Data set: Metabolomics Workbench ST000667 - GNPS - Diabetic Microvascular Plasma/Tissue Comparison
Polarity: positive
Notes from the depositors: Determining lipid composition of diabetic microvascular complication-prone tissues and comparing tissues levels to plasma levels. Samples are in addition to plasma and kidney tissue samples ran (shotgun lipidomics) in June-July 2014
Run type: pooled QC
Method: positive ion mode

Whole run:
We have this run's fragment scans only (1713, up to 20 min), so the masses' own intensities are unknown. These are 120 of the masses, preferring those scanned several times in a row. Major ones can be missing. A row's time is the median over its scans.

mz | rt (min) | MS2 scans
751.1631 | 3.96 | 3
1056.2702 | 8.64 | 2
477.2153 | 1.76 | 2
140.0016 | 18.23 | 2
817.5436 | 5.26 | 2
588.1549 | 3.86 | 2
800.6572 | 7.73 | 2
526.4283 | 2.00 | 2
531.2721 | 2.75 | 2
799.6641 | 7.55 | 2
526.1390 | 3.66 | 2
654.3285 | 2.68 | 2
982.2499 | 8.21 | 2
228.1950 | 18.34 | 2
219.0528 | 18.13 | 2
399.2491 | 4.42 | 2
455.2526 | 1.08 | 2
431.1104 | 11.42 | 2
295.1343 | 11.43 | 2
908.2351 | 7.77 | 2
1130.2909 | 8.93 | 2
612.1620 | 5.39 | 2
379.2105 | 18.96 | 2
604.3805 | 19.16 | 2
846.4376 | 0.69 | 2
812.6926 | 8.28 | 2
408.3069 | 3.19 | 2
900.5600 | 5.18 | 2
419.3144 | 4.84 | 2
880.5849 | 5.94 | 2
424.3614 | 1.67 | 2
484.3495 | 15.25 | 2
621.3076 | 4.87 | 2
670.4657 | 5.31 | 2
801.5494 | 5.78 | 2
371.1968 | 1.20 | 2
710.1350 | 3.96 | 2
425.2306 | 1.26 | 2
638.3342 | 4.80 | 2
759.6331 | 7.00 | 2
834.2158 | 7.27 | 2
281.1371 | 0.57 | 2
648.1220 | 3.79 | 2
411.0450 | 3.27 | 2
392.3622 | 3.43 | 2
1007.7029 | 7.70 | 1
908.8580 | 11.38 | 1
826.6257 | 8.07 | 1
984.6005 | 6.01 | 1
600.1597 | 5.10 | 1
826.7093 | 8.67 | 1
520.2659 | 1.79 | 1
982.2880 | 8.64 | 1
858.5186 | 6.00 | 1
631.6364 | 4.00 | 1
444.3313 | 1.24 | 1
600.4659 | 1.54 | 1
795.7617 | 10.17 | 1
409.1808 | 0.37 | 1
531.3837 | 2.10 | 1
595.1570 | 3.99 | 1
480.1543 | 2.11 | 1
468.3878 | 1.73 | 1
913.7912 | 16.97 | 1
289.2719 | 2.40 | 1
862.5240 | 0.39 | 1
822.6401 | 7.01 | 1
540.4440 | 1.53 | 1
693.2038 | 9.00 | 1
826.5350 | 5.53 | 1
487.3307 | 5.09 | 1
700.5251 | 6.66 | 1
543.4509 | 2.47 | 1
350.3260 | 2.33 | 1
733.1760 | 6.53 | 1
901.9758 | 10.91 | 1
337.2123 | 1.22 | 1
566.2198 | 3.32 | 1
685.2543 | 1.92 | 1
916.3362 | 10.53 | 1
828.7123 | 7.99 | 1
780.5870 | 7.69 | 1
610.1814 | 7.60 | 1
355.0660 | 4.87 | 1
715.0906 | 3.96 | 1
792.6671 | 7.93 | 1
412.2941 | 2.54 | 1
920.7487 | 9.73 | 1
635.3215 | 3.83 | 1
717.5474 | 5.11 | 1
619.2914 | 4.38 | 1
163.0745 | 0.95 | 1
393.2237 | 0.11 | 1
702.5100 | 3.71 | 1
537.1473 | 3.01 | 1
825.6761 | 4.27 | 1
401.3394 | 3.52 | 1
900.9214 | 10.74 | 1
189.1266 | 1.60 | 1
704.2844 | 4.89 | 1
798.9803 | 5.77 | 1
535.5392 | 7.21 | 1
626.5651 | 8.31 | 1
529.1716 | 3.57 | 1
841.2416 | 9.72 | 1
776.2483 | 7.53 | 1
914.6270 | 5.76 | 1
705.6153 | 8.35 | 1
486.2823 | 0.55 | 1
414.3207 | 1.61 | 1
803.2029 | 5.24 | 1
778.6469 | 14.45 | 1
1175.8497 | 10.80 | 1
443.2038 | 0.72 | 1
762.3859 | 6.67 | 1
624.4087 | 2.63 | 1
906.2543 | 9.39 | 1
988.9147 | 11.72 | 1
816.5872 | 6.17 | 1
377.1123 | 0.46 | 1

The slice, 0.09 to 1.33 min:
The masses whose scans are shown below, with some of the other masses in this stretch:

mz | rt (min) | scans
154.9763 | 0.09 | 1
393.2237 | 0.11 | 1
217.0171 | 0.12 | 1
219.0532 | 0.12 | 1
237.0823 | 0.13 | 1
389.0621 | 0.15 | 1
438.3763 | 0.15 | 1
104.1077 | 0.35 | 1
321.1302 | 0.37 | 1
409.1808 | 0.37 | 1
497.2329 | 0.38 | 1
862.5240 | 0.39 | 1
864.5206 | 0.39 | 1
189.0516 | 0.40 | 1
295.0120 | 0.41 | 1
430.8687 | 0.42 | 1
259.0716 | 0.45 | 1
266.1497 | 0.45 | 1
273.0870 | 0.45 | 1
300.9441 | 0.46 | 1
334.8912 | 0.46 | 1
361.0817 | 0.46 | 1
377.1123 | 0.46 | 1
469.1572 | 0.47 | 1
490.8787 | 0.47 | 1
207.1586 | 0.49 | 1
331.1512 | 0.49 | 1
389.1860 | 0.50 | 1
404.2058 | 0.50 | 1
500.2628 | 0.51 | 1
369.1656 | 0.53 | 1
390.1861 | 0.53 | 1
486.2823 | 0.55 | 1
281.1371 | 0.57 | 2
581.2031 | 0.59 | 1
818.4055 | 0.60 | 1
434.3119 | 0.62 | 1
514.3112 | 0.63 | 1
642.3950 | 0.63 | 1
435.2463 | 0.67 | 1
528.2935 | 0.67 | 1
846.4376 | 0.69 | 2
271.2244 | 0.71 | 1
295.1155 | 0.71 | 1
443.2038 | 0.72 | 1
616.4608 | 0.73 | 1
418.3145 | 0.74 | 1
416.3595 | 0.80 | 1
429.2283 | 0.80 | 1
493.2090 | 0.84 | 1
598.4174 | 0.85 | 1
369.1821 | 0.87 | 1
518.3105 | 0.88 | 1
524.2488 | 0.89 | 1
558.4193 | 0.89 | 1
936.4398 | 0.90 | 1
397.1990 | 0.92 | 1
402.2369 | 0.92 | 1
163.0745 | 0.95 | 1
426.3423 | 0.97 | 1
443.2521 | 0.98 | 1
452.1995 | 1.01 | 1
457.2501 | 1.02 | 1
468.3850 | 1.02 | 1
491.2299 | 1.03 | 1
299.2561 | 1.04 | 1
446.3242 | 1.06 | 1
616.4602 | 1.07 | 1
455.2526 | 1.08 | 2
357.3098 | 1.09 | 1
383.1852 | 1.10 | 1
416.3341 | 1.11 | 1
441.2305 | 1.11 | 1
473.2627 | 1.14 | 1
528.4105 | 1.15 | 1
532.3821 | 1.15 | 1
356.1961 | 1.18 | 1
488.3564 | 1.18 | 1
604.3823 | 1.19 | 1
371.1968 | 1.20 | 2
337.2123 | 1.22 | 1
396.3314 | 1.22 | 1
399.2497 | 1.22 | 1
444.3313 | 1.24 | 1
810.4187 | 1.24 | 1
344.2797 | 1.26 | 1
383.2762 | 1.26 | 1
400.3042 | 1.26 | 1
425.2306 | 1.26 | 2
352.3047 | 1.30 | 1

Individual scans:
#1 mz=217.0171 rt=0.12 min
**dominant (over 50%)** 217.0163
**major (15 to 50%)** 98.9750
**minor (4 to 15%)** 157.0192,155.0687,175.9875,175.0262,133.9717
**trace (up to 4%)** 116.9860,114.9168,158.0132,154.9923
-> Likely metal adduct ion. (p = 0.62)

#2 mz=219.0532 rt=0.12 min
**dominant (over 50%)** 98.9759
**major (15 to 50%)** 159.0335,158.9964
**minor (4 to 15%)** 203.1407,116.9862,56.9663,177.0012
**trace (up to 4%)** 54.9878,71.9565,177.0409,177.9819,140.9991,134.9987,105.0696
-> Likely metal adduct ion. (p = 0.60)

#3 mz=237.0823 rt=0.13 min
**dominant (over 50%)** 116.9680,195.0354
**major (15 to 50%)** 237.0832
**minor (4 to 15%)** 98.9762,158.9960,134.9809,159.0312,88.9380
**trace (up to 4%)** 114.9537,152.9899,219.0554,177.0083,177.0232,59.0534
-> Likely inorganic or metal-containing ion. (p = 0.93)

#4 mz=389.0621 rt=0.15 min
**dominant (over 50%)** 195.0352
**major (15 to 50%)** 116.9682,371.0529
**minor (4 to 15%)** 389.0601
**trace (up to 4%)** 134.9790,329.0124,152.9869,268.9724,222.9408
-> The ion at 195.0352 would be the monomer if this is a proton-bound dimer. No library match. Formula: undetermined. Precursor loses H2O to 371.0529.

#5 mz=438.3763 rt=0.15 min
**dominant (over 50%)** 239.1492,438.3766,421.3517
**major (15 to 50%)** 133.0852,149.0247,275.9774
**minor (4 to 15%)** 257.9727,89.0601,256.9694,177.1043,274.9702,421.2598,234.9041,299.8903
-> Tentative composition C23H52NO6+. The call may need more than this one scan. (p = 0.73).
Candidates for C23H48O6 [M+NH4]+, with the chance of each:
2-[2-[2-[2-(2-tridecoxyethoxy)ethoxy]ethoxy]ethoxy]ethanol, CCCCCCCCCCCCCOCCOCCOCCOCCOCCO 0.17
not listed 0.83
Peak formulas, by exact mass:
239.1492 = C10H23O6+ loss of C13H29N
421.3517 = C23H49O6+ loss of NH3
438.3766 = C23H52NO6+ precursor

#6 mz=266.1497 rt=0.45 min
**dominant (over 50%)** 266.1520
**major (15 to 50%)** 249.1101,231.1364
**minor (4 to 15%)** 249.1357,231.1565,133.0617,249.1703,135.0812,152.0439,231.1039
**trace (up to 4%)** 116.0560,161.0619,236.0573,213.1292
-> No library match. Formula: undetermined. Fragments with one fitting formula: 135.0812 C9H11O+.

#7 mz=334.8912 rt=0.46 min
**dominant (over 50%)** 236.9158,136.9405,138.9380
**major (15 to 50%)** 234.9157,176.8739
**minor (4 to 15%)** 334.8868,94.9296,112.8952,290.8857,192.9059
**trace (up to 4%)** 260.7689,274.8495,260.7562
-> Likely inorganic or metal-containing ion. (p = 0.80)

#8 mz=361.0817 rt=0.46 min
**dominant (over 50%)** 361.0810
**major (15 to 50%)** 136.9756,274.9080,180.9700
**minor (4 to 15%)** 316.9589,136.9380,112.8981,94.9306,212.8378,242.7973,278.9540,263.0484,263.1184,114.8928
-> Tentative composition C20H18KO4+. Another ion of the same compound would help confirm this.

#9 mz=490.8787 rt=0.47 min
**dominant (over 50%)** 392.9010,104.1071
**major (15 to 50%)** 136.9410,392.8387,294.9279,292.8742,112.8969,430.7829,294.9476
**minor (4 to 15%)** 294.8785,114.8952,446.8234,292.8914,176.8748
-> [M+Na]+ of C6H15O12P3S3; best candidate, uncertain: OC1C(O)C(OP(O)(O)=S)C(OP(O)(O)=S)C(O)C1OP(O)(O)=S.

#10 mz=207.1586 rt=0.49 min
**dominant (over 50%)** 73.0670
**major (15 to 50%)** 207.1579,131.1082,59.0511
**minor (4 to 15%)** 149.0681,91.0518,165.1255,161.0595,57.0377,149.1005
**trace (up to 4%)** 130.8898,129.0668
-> Tentative composition C10H23O4+. Another ion of the same compound would help confirm this. Some main peaks are unassigned, so the spectrum may be mixed.

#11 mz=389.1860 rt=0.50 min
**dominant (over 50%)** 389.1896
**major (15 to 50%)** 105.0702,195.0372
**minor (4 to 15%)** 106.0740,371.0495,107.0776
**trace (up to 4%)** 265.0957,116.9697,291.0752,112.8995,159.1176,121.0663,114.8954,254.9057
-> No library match. Formula: undetermined. Fragments with one fitting formula: 159.1176 C12H15+, 105.0702 C8H9+.

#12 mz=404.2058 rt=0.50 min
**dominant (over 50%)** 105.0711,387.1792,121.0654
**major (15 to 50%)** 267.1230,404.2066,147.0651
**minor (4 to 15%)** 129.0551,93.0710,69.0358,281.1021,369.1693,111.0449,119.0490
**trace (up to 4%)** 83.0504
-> C22H30NO6+; most likely C22H26O6 as [M+NH4]+. No structure assigned. (p = 0.99).
Candidates for C22H26O6 [M+NH4]+, with the chance of each:
Cc1ccc(C2OC3COC(c4ccc(C)cc4)OC3C(C(O)CO)O2)cc1 0.47
Cc1cccc(C2OC3COC(c4cccc(C)c4)OC3C(C(O)CO)O2)c1 0.06
Cc1ccccc1C1OC2COC(c3ccccc3C)OC2C(C(O)CO)O1 0.05
Cc1ccc(C2OCC(C3OC(c4ccc(C)cc4)OC3C(O)CO)O2)cc1 0.04
not listed 0.38
Peak formulas, by exact mass:
111.0449 = C6H7O2+
119.0490 = C8H7O+
121.0654 = C8H9O+
129.0551 = C6H9O3+
147.0651 = C6H11O4+
267.1230 = C14H19O5+ loss of C8H11NO
281.1021 = C14H17O6+ loss of C8H13N
369.1693 = C22H25O5+ loss of H2O + NH3
387.1792 = C22H27O6+ loss of NH3
404.2066 = C22H30NO6+ precursor

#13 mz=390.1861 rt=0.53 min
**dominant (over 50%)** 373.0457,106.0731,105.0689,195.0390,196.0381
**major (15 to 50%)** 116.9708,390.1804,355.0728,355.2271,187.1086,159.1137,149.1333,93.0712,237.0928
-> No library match. Formula: undetermined. Precursor loses C8H13NO5 to 187.1086. Fragments with one fitting formula: 149.1333 C11H17+.

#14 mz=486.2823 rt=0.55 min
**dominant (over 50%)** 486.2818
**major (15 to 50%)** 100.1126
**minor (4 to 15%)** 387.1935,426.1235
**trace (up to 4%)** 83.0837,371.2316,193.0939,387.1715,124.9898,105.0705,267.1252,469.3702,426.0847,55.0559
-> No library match. Formula: undetermined. Fragments with one fitting formula: 105.0705 C8H9+, 100.1126 C6H14N+.

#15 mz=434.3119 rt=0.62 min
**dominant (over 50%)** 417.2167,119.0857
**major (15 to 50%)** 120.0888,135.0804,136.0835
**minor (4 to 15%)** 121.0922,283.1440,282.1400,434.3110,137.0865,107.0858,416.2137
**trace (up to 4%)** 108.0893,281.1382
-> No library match. Formula: undetermined. Fragments with one fitting formula: 119.0857 C9H11+, 107.0858 C8H11+.

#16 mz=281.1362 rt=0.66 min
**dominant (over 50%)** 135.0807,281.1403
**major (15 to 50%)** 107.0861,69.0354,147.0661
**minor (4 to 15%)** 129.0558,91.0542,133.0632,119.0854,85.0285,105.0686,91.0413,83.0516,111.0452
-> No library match. Formula: undetermined. Precursor loses C6H10O4 to 135.0807, C6H10O5 to 119.0854. Fragments with one fitting formula: 119.0854 C9H11+, 107.0861 C8H11+, 91.0542 C7H7+, 85.0285 C4H5O2+.

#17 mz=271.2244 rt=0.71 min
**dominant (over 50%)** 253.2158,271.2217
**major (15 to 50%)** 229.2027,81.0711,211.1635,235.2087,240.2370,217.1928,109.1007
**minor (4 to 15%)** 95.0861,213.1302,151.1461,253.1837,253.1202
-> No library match. Ranked ion formulas (unconfirmed): C16H31O3+, score 0.94. If C16H31O3+: fragment formulas: 253.2158 C16H29O2+, 109.1007 C8H13+, 95.0861 C7H11+. Precursor loses H2O to 253.2158, 3 H2O to 217.1928.

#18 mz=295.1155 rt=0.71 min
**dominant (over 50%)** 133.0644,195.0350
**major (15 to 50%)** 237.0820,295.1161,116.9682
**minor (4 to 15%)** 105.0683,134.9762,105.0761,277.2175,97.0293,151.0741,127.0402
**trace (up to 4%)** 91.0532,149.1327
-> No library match. Formula: undetermined. Precursor loses C6H10O5 to 133.0644. Fragments with one fitting formula: 97.0293 C5H5O2+.

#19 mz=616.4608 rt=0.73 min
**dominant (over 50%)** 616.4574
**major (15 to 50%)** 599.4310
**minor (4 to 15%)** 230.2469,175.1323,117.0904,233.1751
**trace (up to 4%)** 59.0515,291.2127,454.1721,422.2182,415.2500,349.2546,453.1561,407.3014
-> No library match. Ranked ion formulas (unconfirmed): C36H62N3O5+, score 0.26.

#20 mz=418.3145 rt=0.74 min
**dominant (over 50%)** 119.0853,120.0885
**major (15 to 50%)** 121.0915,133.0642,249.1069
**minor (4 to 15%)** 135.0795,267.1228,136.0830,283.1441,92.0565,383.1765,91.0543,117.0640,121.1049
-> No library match. Formula: undetermined. Fragments with one fitting formula: 119.0853 C9H11+, 91.0543 C7H7+.

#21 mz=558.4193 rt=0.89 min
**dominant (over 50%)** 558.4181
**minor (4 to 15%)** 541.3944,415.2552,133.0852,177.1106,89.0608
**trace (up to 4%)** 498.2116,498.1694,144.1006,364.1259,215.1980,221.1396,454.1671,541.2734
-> [M+NH4]+ of C27H56O10; best candidate, uncertain: CCCCCCCCCOCCOCCOCCOCCOCCOCCOCCOCCOCCO. (p = 0.51).
Candidates for C27H56O10 [M+NH4]+, with the chance of each:
CCCCCCCCCOCCOCCOCCOCCOCCOCCOCCOCCOCCO 0.51
not listed 0.49
Peak formulas, by exact mass:
133.0852 = C6H13O3+
221.1396 = C10H21O5+
415.2552 = C18H39O10+ loss of C9H21N
541.3944 = C27H57O10+ loss of NH3
558.4181 = C27H60NO10+ precursor

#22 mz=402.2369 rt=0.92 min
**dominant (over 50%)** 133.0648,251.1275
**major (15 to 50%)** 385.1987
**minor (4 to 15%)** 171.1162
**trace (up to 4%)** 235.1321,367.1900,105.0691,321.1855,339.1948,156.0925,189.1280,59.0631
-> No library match. Ranked ion formulas (unconfirmed): C22H32N3O4+, score 0.31.

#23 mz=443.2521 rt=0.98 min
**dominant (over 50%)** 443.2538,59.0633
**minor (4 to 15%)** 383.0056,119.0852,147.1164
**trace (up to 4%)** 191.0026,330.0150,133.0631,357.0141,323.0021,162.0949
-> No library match. Formula: undetermined. Fragments with one fitting formula: 147.1164 C11H15+, 119.0852 C9H11+.

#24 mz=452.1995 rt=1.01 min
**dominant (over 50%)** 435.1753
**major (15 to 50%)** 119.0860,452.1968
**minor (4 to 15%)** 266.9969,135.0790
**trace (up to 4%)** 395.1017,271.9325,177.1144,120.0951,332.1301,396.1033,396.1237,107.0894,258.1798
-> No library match. Ranked ion formulas (unconfirmed): C19H31N3NaO8+, score 0.83; C25H30N3O3S+, score 0.15. The first would be C19H31N3O8 as [M+Na]+. If C19H31N3NaO8+: fragment formulas: 435.1753 C19H28N2NaO8+, 119.0860 C9H11+. Precursor loses NH3 to 435.1753.

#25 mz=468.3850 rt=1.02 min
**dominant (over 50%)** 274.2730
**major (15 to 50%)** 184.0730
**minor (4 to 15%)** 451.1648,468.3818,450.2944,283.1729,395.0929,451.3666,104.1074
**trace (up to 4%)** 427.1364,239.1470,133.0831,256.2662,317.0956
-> Tentative composition C24H54NO7+. A better scan would help confirm this. (p = 0.73).
Peak formulas, by exact mass:
274.2730 = C16H36NO2+ loss of C8H18O5

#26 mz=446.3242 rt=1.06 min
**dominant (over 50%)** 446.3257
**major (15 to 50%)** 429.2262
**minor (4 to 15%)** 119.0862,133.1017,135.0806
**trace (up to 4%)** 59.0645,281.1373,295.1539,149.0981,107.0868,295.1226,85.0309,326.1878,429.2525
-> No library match. Formula: undetermined. Fragments with one fitting formula: 135.0806 C9H11O+, 133.1017 C10H13+, 119.0862 C9H11+.

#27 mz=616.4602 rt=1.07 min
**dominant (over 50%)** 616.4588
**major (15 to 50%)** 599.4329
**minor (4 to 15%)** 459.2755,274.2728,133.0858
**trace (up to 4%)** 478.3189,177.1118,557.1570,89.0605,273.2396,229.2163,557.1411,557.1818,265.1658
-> The ion is C30H66NO11+. (p = 0.97). Likely class: Organooxygen compounds. A better scan would help confirm this.
Peak formulas, by exact mass:
89.0605 = C4H9O2+
133.0858 = C6H13O3+
177.1118 = C8H17O4+
229.2163 = C14H29O2+
265.1658 = C12H25O6+
274.2728 = C16H36NO2+
599.4329 = C30H63O11+ loss of NH3
616.4588 = C30H66NO11+ precursor

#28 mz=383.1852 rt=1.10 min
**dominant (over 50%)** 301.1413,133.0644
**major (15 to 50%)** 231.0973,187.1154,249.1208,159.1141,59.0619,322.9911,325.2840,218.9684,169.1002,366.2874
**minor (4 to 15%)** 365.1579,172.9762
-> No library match. Formula: undetermined.

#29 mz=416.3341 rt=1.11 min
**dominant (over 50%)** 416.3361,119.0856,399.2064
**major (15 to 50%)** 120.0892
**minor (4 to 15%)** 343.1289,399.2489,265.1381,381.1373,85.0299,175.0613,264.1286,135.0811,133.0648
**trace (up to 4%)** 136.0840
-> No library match. Formula: undetermined. Fragments with one fitting formula: 135.0811 C9H11O+, 119.0856 C9H11+.

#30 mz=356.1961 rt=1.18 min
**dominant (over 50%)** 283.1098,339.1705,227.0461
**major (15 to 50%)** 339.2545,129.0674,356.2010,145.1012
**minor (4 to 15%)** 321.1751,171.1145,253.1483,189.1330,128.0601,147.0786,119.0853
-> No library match. Ranked ion formulas (unconfirmed): C23H27NNaO+, score 0.08. Precursor loses NH3 to 339.1705. Fragments with one fitting formula: 145.1012 C11H13+, 119.0853 C9H11+.

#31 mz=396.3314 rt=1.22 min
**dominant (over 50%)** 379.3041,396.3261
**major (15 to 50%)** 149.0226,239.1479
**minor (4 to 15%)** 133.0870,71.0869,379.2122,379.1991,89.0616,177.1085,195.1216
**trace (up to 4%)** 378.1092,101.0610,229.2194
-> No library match. Formula: undetermined.

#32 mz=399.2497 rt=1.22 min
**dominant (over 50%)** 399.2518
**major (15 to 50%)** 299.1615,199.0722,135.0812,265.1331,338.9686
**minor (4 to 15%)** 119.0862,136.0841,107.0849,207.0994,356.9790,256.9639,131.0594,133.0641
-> [M+H]+ of C18H39O7P; best candidate, uncertain: Tri(butoxyethyl)phosphate, CCCCOCCOP(=O)(OCCOCCCC)OCCOCCCC. (p = 0.58).
Candidates for C18H39O7P [M+H]+, with the chance of each:
Tri(butoxyethyl)phosphate, CCCCOCCOP(=O)(OCCOCCCC)OCCOCCCC 0.58
not listed 0.42
Peak formulas, by exact mass:
107.0849 = C8H11+
119.0862 = C9H11+
133.0641 = C9H9O+
135.0812 = C9H11O+
199.0722 = C6H16O5P+
299.1615 = C12H28O6P+ loss of C6H12O
399.2518 = C18H40O7P+ precursor

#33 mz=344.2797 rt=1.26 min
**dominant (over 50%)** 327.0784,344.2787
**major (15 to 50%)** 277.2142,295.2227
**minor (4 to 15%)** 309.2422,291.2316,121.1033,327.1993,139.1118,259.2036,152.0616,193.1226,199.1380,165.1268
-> C19H38NO4+; most likely C19H34O4 as [M+NH4]+. No structure assigned. Some main peaks are unassigned, so the spectrum may be mixed.

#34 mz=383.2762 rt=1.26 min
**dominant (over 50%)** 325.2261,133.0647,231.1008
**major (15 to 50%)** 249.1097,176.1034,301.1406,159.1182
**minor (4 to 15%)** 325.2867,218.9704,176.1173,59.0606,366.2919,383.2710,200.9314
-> Tentative composition C22H39O5+. Another ion of the same compound would help confirm this.

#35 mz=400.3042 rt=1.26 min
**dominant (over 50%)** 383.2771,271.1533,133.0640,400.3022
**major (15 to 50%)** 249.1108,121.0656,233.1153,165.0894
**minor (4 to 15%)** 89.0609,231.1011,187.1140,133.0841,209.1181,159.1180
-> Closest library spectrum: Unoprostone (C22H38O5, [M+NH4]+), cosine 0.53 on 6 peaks; too weak to name it. Ranked ion formulas (unconfirmed): C22H42NO5+, score 0.84. The first would be C22H38O5 as [M+NH4]+. If C22H42NO5+: peaks explained: 383.2771 C22H39O5+, 271.1533 C14H23O5+, 209.1181 C12H17O3+, 133.0640 C9H9O+, 121.0656 C8H9O+.

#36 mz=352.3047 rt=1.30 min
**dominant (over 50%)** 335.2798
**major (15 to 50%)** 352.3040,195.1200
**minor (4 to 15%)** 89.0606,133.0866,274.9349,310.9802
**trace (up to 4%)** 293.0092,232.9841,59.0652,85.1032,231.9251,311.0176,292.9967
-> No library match. Formula: undetermined. Precursor loses NH3 to 335.2798. Fragments with one fitting formula: 133.0866 C6H13O3+, 89.0606 C4H9O2+.

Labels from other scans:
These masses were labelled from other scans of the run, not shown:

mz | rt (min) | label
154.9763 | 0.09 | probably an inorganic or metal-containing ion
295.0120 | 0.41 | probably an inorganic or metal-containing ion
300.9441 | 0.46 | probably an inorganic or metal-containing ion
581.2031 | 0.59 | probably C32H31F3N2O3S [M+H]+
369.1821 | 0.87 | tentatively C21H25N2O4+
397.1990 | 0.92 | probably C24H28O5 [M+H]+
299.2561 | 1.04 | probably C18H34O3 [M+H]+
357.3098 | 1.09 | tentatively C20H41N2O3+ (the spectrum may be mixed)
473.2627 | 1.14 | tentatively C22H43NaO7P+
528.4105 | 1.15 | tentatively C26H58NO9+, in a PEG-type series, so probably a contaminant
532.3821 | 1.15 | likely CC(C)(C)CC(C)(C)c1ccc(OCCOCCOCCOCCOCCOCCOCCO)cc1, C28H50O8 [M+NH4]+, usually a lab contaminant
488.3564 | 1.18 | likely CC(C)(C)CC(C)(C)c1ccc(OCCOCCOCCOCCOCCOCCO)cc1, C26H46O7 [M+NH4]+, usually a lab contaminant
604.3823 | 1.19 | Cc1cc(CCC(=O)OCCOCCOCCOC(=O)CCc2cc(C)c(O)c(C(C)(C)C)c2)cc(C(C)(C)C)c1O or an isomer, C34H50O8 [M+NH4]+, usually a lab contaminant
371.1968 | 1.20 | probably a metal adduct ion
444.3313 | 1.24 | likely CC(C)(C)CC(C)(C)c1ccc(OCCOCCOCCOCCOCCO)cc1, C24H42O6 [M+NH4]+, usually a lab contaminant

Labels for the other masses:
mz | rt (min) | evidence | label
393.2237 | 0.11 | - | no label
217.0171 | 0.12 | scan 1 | probably a metal adduct ion
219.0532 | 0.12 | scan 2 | probably a metal adduct ion
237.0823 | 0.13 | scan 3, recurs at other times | probably an inorganic or metal-containing ion (perhaps background, or a peak's tail)
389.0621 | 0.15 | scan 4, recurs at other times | no label (perhaps background, or a peak's tail)
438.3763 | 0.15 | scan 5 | tentatively C23H52NO6+
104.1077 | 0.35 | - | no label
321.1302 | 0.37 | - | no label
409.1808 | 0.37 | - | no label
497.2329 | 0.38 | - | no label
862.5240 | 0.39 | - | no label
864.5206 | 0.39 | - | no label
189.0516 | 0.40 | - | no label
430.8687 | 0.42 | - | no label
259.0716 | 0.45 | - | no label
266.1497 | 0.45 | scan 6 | no label
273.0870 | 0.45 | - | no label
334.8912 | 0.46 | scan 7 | probably an inorganic or metal-containing ion
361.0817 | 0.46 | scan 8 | tentatively C20H18KO4+
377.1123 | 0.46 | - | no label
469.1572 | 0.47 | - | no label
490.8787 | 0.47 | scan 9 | tentatively OC1C(O)C(OP(O)(O)=S)C(OP(O)(O)=S)C(O)C1OP(O)(O)=S, C6H15O12P3S3 [M+Na]+
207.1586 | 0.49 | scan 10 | tentatively C10H23O4+ (the spectrum may be mixed)
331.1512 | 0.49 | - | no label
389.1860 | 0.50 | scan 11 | no label
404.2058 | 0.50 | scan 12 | probably C22H26O6 [M+NH4]+
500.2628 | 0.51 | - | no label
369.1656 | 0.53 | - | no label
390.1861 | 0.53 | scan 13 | no label
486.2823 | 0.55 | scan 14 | no label
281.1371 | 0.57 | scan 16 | no label
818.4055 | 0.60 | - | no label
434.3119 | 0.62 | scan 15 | no label
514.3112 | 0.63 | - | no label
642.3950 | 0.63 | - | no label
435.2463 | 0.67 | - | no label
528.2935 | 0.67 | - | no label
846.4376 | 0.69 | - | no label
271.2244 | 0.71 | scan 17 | no label
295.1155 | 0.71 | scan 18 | no label
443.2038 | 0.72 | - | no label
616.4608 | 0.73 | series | likely an ethoxylated polymer, one of a series 44.026 Da apart in neutral mass
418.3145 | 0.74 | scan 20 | no label
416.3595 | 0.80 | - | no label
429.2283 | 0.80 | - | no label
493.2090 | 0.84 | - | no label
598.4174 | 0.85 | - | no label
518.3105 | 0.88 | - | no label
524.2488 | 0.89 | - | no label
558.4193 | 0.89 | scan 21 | tentatively CCCCCCCCCOCCOCCOCCOCCOCCOCCOCCOCCOCCO, C27H56O10 [M+NH4]+, usually a lab contaminant
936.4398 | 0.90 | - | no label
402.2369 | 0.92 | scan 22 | no label
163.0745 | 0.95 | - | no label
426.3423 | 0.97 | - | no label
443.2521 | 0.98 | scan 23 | no label
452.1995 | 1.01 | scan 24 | no label
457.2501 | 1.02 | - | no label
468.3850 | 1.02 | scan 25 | tentatively C24H54NO7+, in a PEG-type series, so probably a contaminant
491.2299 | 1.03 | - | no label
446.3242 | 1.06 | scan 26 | no label
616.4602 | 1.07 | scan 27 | probably C30H66NO11+, in a PEG-type series, so probably a contaminant
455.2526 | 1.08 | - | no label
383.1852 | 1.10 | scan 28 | no label
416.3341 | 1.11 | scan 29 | no label
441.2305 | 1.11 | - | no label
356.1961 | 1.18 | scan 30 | no label
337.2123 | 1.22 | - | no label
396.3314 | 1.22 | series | likely an ethoxylated polymer, one of a series 44.026 Da apart in neutral mass
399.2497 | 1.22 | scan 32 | tentatively Tri(butoxyethyl)phosphate, C18H39O7P [M+H]+, usually a lab contaminant
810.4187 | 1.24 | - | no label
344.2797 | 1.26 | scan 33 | probably C19H34O4 [M+NH4]+ (the spectrum may be mixed)
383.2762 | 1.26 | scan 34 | tentatively C22H39O5+
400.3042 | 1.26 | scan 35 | no label
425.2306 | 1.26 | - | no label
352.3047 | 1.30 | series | likely an ethoxylated polymer, one of a series 44.026 Da apart in neutral mass